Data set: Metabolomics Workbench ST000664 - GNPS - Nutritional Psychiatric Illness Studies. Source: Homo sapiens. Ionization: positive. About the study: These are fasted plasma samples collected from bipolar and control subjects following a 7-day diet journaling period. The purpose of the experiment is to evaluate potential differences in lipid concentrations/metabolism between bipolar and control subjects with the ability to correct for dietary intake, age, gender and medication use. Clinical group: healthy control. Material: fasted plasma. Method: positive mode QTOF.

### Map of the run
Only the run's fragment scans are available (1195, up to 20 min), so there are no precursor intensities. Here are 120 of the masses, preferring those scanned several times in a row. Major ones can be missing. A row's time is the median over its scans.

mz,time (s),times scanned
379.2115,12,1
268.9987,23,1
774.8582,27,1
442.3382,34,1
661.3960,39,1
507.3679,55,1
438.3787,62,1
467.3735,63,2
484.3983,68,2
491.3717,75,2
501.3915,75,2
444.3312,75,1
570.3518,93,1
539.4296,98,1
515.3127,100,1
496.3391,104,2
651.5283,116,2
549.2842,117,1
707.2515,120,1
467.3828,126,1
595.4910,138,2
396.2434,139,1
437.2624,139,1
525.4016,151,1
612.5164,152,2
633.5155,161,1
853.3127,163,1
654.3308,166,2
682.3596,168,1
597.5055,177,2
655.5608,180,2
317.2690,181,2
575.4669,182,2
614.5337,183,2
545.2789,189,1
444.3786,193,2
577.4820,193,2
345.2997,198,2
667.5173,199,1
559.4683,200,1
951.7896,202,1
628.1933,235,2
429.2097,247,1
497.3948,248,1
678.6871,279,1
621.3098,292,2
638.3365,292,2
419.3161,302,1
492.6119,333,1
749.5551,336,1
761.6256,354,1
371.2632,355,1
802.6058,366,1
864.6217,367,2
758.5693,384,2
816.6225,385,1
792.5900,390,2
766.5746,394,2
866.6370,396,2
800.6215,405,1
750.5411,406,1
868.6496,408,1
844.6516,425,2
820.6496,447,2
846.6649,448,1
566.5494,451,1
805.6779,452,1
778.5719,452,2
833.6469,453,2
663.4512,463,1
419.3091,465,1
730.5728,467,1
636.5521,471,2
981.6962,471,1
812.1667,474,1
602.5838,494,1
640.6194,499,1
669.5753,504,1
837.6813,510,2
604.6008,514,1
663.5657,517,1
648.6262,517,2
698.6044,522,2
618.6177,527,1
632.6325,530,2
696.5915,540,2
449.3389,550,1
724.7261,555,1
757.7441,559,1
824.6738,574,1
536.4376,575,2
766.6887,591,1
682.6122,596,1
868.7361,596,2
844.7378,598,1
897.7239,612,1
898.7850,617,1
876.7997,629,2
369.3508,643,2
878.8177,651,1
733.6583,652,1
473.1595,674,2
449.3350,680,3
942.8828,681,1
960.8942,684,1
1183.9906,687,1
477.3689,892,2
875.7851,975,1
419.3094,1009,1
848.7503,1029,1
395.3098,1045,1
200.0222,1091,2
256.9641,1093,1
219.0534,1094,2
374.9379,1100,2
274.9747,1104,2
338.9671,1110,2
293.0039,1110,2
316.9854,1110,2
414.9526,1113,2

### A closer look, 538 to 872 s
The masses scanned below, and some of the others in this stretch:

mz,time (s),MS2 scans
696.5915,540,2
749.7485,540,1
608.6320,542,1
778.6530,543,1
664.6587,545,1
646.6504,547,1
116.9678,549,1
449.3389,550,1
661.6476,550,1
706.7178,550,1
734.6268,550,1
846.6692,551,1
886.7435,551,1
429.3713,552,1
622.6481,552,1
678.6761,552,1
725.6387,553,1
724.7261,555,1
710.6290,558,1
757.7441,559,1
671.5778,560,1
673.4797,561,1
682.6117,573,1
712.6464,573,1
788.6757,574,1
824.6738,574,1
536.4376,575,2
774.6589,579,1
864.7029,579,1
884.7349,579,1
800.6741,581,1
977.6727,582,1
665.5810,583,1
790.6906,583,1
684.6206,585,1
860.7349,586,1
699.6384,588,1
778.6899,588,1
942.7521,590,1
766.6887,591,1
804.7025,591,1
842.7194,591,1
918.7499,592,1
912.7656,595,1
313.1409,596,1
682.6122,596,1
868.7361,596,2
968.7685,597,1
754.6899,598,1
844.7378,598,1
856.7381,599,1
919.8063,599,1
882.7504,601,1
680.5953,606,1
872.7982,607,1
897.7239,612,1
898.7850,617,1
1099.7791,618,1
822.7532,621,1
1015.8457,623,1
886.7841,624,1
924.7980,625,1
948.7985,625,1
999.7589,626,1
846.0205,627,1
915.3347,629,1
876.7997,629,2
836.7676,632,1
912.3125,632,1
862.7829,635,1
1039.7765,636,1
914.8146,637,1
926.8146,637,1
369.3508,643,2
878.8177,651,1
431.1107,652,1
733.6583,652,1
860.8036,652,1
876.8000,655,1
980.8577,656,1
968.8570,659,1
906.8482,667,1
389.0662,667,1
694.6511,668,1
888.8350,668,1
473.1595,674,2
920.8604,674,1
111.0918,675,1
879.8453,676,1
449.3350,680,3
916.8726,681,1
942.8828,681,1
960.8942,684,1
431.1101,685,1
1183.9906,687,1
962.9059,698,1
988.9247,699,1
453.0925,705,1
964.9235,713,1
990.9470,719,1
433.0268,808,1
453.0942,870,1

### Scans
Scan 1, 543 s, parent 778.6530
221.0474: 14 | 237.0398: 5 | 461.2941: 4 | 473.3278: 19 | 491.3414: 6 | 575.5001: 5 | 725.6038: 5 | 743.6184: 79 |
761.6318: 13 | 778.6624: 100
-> Tentative composition C47H88NO7+.

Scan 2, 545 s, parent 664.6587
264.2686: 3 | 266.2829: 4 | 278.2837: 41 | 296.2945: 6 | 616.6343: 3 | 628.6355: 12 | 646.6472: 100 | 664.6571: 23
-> Ion C43H86NO3+, likely [M+H]+ of C43H85NO3; structure open. Estimated probability 0.99.

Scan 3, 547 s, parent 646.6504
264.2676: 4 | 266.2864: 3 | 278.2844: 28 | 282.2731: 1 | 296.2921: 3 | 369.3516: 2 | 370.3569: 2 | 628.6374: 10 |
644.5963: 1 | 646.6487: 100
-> Appears at about the same time as scan 2, and together they fit one molecule, C43H85NO3, as [M+H]+ there and [M+H-H2O]+ here. So this ion is probably C43H84NO2+.

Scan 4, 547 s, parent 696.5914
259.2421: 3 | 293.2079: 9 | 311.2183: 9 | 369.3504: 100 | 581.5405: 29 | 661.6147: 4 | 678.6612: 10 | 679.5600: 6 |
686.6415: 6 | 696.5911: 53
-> Ion formula C45H78NO4+; adduct and structure open. Estimated probability 0.95. Likely class: Steroids and steroid derivatives. This scan alone may not settle the call.

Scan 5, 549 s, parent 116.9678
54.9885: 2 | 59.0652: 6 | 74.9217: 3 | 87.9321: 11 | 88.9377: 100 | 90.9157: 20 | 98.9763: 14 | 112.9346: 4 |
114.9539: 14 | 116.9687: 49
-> Reads as inorganic or metal-containing ion. Estimated probability 0.80.

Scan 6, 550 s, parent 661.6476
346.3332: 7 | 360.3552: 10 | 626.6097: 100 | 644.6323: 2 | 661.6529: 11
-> Ion formula C44H85O3+; adduct and structure open. This ion alone may not settle the call.

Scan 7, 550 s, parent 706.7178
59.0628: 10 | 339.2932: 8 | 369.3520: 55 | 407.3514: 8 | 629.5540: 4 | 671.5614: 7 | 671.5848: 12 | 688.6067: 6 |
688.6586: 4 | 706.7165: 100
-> Tentative formulas, best first: C50H92N+, score 0.23.

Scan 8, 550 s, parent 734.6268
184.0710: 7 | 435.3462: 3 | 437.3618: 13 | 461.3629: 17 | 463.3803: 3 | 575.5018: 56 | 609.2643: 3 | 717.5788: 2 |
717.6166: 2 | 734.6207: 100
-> Lipid: TG 42:3 (C45H80O6, [M+NH4]+).

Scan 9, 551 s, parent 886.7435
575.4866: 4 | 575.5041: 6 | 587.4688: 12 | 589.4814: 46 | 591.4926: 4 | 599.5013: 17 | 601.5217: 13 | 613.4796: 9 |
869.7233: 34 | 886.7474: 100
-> Tentative composition C55H100NO7+.

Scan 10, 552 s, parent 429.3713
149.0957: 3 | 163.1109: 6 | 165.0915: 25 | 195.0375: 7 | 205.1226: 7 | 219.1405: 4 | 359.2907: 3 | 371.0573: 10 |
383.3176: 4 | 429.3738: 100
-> Ion C29H49O2+, likely [M+H]+ of C29H48O2; structure open. Estimated probability 0.79. Likely class: Prenol lipids.
Chance of each structure for C29H48O2 [M+H]+:
- Cc1c(C)c2c(c(C)c1O)CCC(C)(C=CCC(C)CCCC(C)CCCC(C)C)O2, p=0.25
- C=C(C)C(CCC(C)CCCC(C)C)CCC1(C)CCc2c(C)c(O)c(C)c(C)c2O1, p=0.03
- other, p=0.72

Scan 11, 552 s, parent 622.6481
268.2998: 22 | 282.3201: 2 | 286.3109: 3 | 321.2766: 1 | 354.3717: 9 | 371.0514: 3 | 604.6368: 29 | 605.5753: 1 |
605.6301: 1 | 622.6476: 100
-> Ion C41H84NO2+, likely [M+H]+ of C41H83NO2; structure open. Estimated probability 0.97. Likely class: Fatty Acyls.
Chance of each structure for C41H83NO2 [M+H]+:
- CCCCCCCCCCCCCCCCCCCCCCC(=O)NC(C)C(O)CCCCCCCCCCCCCCC (in silico), p=0.19
- other, p=0.81

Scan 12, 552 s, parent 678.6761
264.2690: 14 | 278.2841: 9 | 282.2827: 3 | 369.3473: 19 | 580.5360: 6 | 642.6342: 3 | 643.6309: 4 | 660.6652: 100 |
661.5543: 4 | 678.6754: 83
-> Ion C44H88NO3+, likely [M+H]+ of C44H87NO3; structure open. Estimated probability 0.96. Likely class: Sphingolipids.

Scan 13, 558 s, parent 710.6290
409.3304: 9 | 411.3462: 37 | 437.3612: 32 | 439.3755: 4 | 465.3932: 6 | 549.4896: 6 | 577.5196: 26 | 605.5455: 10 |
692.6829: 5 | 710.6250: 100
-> Lipid: TG 40:1 (C43H80O6, [M+NH4]+). Only the total of carbons and double bonds is known.

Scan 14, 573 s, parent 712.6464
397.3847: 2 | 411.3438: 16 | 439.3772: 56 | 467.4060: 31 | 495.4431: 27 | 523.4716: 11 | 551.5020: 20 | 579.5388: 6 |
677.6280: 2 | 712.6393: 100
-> Level 3: TG 40:0 | C43H82O6 | [M+NH4]+.

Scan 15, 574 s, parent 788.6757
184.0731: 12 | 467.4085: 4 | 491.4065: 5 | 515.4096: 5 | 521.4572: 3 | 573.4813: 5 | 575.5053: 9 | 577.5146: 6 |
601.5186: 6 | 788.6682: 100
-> triacylglycerol; TG 46:4; C49H86O6; [M+NH4]+.

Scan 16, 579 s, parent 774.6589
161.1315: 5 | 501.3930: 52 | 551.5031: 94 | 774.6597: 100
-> Ion C48H88NO6+, likely [M+NH4]+ of C48H84O6; structure open. Estimated probability 0.95.

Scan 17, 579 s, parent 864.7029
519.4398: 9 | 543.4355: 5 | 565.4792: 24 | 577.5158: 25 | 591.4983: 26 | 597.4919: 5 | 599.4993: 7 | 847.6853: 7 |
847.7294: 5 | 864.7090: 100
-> Tentative composition C55H94NO6+.

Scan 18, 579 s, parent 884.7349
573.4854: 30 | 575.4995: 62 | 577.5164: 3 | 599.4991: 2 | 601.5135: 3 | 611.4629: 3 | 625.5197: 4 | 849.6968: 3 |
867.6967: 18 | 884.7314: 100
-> Ion formula C55H98NO7+; adduct and structure open. Estimated probability 0.99. Likely class: Glycerolipids.

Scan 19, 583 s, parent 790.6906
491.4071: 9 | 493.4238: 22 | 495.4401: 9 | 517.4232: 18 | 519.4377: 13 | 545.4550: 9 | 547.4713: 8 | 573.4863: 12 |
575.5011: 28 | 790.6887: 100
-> [M+NH4]+ of TG 46:3, C49H88O6 (rule-based lipid annotation).

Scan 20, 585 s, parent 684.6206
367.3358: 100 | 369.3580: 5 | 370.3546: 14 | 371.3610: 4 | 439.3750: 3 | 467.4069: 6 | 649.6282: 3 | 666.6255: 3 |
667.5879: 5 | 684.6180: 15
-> Tentatively the lipid CE 18:2;O (C45H76O3, [M+NH4]+). The selected precursor is its M+2 isotope peak. Estimated probability 0.68.

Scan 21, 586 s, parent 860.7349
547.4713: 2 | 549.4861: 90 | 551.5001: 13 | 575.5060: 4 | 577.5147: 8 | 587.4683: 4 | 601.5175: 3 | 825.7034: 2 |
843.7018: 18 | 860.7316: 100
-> Ion C53H98NO7+, likely [M+NH4]+ of C53H94O7; structure open. Estimated probability 0.98.

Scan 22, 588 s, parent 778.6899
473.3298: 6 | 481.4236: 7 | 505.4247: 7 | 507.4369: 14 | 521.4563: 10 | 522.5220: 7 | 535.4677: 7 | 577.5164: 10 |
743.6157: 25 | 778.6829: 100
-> The ion is best explained as C48H92NO6+.

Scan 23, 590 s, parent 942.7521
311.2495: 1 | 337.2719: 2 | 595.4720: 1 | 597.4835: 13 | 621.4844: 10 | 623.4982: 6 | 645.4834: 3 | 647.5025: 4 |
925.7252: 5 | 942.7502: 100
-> [M+NH4]+ of TG 58:11, C61H96O6 (rule-based lipid annotation).

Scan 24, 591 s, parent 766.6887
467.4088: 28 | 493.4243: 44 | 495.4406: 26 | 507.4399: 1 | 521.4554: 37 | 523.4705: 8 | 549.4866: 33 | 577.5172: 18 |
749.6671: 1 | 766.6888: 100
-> [M+NH4]+ of TG 44:1, C47H88O6 (rule-based lipid annotation).

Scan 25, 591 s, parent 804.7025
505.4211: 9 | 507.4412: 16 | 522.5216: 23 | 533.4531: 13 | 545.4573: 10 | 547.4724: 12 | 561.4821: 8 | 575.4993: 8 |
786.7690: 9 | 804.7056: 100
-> Ion formula C50H94NO6+; adduct and structure open. Estimated probability 0.98.

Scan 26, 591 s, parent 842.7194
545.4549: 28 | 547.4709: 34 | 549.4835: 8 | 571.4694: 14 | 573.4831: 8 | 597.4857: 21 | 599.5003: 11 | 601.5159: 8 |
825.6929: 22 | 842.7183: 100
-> Lipid: TG 50:5 (C53H92O6, [M+NH4]+).

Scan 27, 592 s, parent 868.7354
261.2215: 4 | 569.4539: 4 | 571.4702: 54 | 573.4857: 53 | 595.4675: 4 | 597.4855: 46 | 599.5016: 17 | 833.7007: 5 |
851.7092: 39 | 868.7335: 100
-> [M+NH4]+ of TG 52:6, C55H94O6 (rule-based lipid annotation).

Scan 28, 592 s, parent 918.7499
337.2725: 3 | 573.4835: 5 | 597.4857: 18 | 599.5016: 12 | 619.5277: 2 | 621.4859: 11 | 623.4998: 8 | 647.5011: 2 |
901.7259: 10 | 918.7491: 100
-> Level 3: TG 56:9 | C59H96O6 | [M+NH4]+.

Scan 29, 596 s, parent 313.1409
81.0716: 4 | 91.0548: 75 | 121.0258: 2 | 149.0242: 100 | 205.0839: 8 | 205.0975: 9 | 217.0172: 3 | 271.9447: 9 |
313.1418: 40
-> [M+H]+ of C19H20O4: Benzyl butyl phthalate, CCCCOC(=O)c1ccccc1C(=O)OCc1ccccc1, or an isomer much like it. Estimated probability 0.94. Likely class: Benzene and substituted derivatives.
Chance of each structure for C19H20O4 [M+H]+:
- Benzyl butyl phthalate, CCCCOC(=O)c1ccccc1C(=O)OCc1ccccc1, p=0.46
- other, p=0.54

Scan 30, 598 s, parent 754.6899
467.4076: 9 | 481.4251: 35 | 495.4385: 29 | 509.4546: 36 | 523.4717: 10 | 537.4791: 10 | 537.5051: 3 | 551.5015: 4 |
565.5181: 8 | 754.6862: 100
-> Ion formula C46H92NO6+; adduct and structure open. Estimated probability 1.00. Likely class: Glycerolipids.

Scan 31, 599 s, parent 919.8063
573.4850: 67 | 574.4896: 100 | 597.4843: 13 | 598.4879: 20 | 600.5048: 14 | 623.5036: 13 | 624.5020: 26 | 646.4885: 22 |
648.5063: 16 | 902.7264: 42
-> Tentative composition C57H108NO7+. The selected precursor is its M+1 isotope peak.

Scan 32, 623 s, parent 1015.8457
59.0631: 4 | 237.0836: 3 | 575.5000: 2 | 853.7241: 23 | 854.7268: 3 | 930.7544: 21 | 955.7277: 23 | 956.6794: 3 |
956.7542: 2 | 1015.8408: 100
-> Tentative composition C65H111N2O6+. This ion alone may not settle the call. Estimated probability 0.55.

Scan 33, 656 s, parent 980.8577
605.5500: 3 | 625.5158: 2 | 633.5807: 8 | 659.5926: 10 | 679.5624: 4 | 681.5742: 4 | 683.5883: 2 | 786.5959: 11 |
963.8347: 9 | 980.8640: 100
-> Tentative composition C63H114NO6+. This scan alone may not settle the call. Estimated probability 0.79.

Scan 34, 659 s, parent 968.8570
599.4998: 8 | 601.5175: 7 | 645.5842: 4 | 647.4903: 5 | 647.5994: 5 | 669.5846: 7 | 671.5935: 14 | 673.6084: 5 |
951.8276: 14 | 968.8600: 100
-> Tentative composition C62H114NO6+. Estimated probability 0.84.

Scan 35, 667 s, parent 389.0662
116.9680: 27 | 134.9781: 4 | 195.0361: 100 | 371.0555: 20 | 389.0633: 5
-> The ion at 195.0361 would be the monomer if this is a proton-bound dimer. Tentative formulas, best first: C13H18N4O6PS+, score 0.28. Precursor loses H2O to 371.0555.

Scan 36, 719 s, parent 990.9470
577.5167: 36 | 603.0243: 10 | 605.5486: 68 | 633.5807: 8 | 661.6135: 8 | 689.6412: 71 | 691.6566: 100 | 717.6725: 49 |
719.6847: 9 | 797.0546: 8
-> Tentative composition C63H124NO6+.

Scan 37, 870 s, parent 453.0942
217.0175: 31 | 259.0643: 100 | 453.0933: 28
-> Tentative formulas, best first: C20H22O10P+, score 0.09.

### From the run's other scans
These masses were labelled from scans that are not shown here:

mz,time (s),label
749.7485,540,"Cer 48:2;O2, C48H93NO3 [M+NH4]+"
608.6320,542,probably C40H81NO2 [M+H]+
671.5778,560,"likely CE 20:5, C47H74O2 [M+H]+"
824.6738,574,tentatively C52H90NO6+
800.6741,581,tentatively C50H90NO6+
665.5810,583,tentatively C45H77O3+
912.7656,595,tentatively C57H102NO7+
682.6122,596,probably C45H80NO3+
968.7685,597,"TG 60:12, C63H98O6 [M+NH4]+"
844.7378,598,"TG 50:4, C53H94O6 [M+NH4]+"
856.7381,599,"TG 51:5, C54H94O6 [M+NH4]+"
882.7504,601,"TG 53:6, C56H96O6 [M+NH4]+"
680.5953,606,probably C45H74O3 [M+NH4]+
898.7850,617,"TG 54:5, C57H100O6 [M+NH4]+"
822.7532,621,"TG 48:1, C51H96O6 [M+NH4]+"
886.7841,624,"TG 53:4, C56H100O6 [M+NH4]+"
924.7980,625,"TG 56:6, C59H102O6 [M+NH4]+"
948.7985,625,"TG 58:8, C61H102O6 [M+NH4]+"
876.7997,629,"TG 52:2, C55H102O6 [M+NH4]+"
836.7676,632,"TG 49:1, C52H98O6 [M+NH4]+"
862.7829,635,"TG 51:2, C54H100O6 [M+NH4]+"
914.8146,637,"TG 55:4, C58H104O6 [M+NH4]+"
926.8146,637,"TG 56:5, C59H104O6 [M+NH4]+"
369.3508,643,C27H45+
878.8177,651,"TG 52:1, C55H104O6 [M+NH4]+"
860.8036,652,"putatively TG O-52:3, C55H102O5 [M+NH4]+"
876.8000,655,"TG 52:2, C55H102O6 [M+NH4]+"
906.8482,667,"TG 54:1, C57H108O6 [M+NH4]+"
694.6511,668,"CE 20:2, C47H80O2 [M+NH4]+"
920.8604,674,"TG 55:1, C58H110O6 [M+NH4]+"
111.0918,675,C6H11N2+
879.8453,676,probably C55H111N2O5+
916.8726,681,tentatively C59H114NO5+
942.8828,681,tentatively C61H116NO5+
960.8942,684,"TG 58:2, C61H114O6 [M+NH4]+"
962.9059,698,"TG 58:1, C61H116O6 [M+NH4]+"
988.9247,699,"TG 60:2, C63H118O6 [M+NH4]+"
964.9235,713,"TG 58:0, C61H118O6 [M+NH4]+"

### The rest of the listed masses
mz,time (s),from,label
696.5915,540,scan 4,probably C45H78NO4+
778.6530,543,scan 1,tentatively C47H88NO7+
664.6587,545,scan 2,probably C43H85NO3 [M+H]+
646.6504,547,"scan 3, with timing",probably [M+H-H2O]+ of the molecule that gives 664.6587 (C43H85NO3)
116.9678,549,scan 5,probably an inorganic or metal-containing ion
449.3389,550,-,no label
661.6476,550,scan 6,probably C44H85O3+
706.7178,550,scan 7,no label
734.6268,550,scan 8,"TG 42:3, C45H80O6 [M+NH4]+"
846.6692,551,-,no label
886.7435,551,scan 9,tentatively C55H100NO7+
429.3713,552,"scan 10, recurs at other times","probably C29H48O2 [M+H]+ (perhaps background, or a peak's tail)"
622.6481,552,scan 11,probably C41H83NO2 [M+H]+
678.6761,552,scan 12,probably C44H87NO3 [M+H]+
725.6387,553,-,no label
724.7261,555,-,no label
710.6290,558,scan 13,"TG 40:1, C43H80O6 [M+NH4]+"
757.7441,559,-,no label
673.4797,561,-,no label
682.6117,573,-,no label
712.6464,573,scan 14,"TG 40:0, C43H82O6 [M+NH4]+"
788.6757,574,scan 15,"TG 46:4, C49H86O6 [M+NH4]+"
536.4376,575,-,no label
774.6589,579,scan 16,probably C48H84O6 [M+NH4]+
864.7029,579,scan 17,tentatively C55H94NO6+
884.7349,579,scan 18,C55H98NO7+
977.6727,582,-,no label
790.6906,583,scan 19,"TG 46:3, C49H88O6 [M+NH4]+"
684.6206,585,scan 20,perhaps an isotope peak of C45H80NO3+
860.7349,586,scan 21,probably C53H94O7 [M+NH4]+
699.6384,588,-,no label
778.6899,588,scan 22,C48H92NO6+
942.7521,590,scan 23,"TG 58:11, C61H96O6 [M+NH4]+"
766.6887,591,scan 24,"TG 44:1, C47H88O6 [M+NH4]+"
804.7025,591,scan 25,C50H94NO6+
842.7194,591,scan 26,"TG 50:5, C53H92O6 [M+NH4]+"
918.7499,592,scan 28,"TG 56:9, C59H96O6 [M+NH4]+"
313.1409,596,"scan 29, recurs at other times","Benzyl butyl phthalate or an isomer, C19H20O4 [M+H]+, usually a lab contaminant (perhaps background, or a peak's tail)"
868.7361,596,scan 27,"TG 52:6, C55H94O6 [M+NH4]+"
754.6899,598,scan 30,C46H92NO6+
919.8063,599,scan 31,perhaps an isotope peak of C57H108NO7+
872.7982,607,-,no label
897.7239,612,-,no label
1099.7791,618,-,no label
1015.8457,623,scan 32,tentatively C65H111N2O6+
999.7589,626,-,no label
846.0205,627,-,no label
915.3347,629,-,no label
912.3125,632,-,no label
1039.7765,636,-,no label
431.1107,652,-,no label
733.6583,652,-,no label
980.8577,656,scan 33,tentatively C63H114NO6+
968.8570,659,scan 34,tentatively C62H114NO6+
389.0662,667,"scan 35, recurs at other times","no label (perhaps background, or a peak's tail)"
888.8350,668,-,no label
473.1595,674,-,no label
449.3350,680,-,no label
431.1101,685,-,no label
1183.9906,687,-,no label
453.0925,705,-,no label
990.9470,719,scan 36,tentatively C63H124NO6+
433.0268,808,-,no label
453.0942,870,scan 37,no label

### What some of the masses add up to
- At 545 s, 2 masses probably come from one molecule, C43H85NO3: 664.6587 [M+H]+ and 646.6504 [M+H-H2O]+.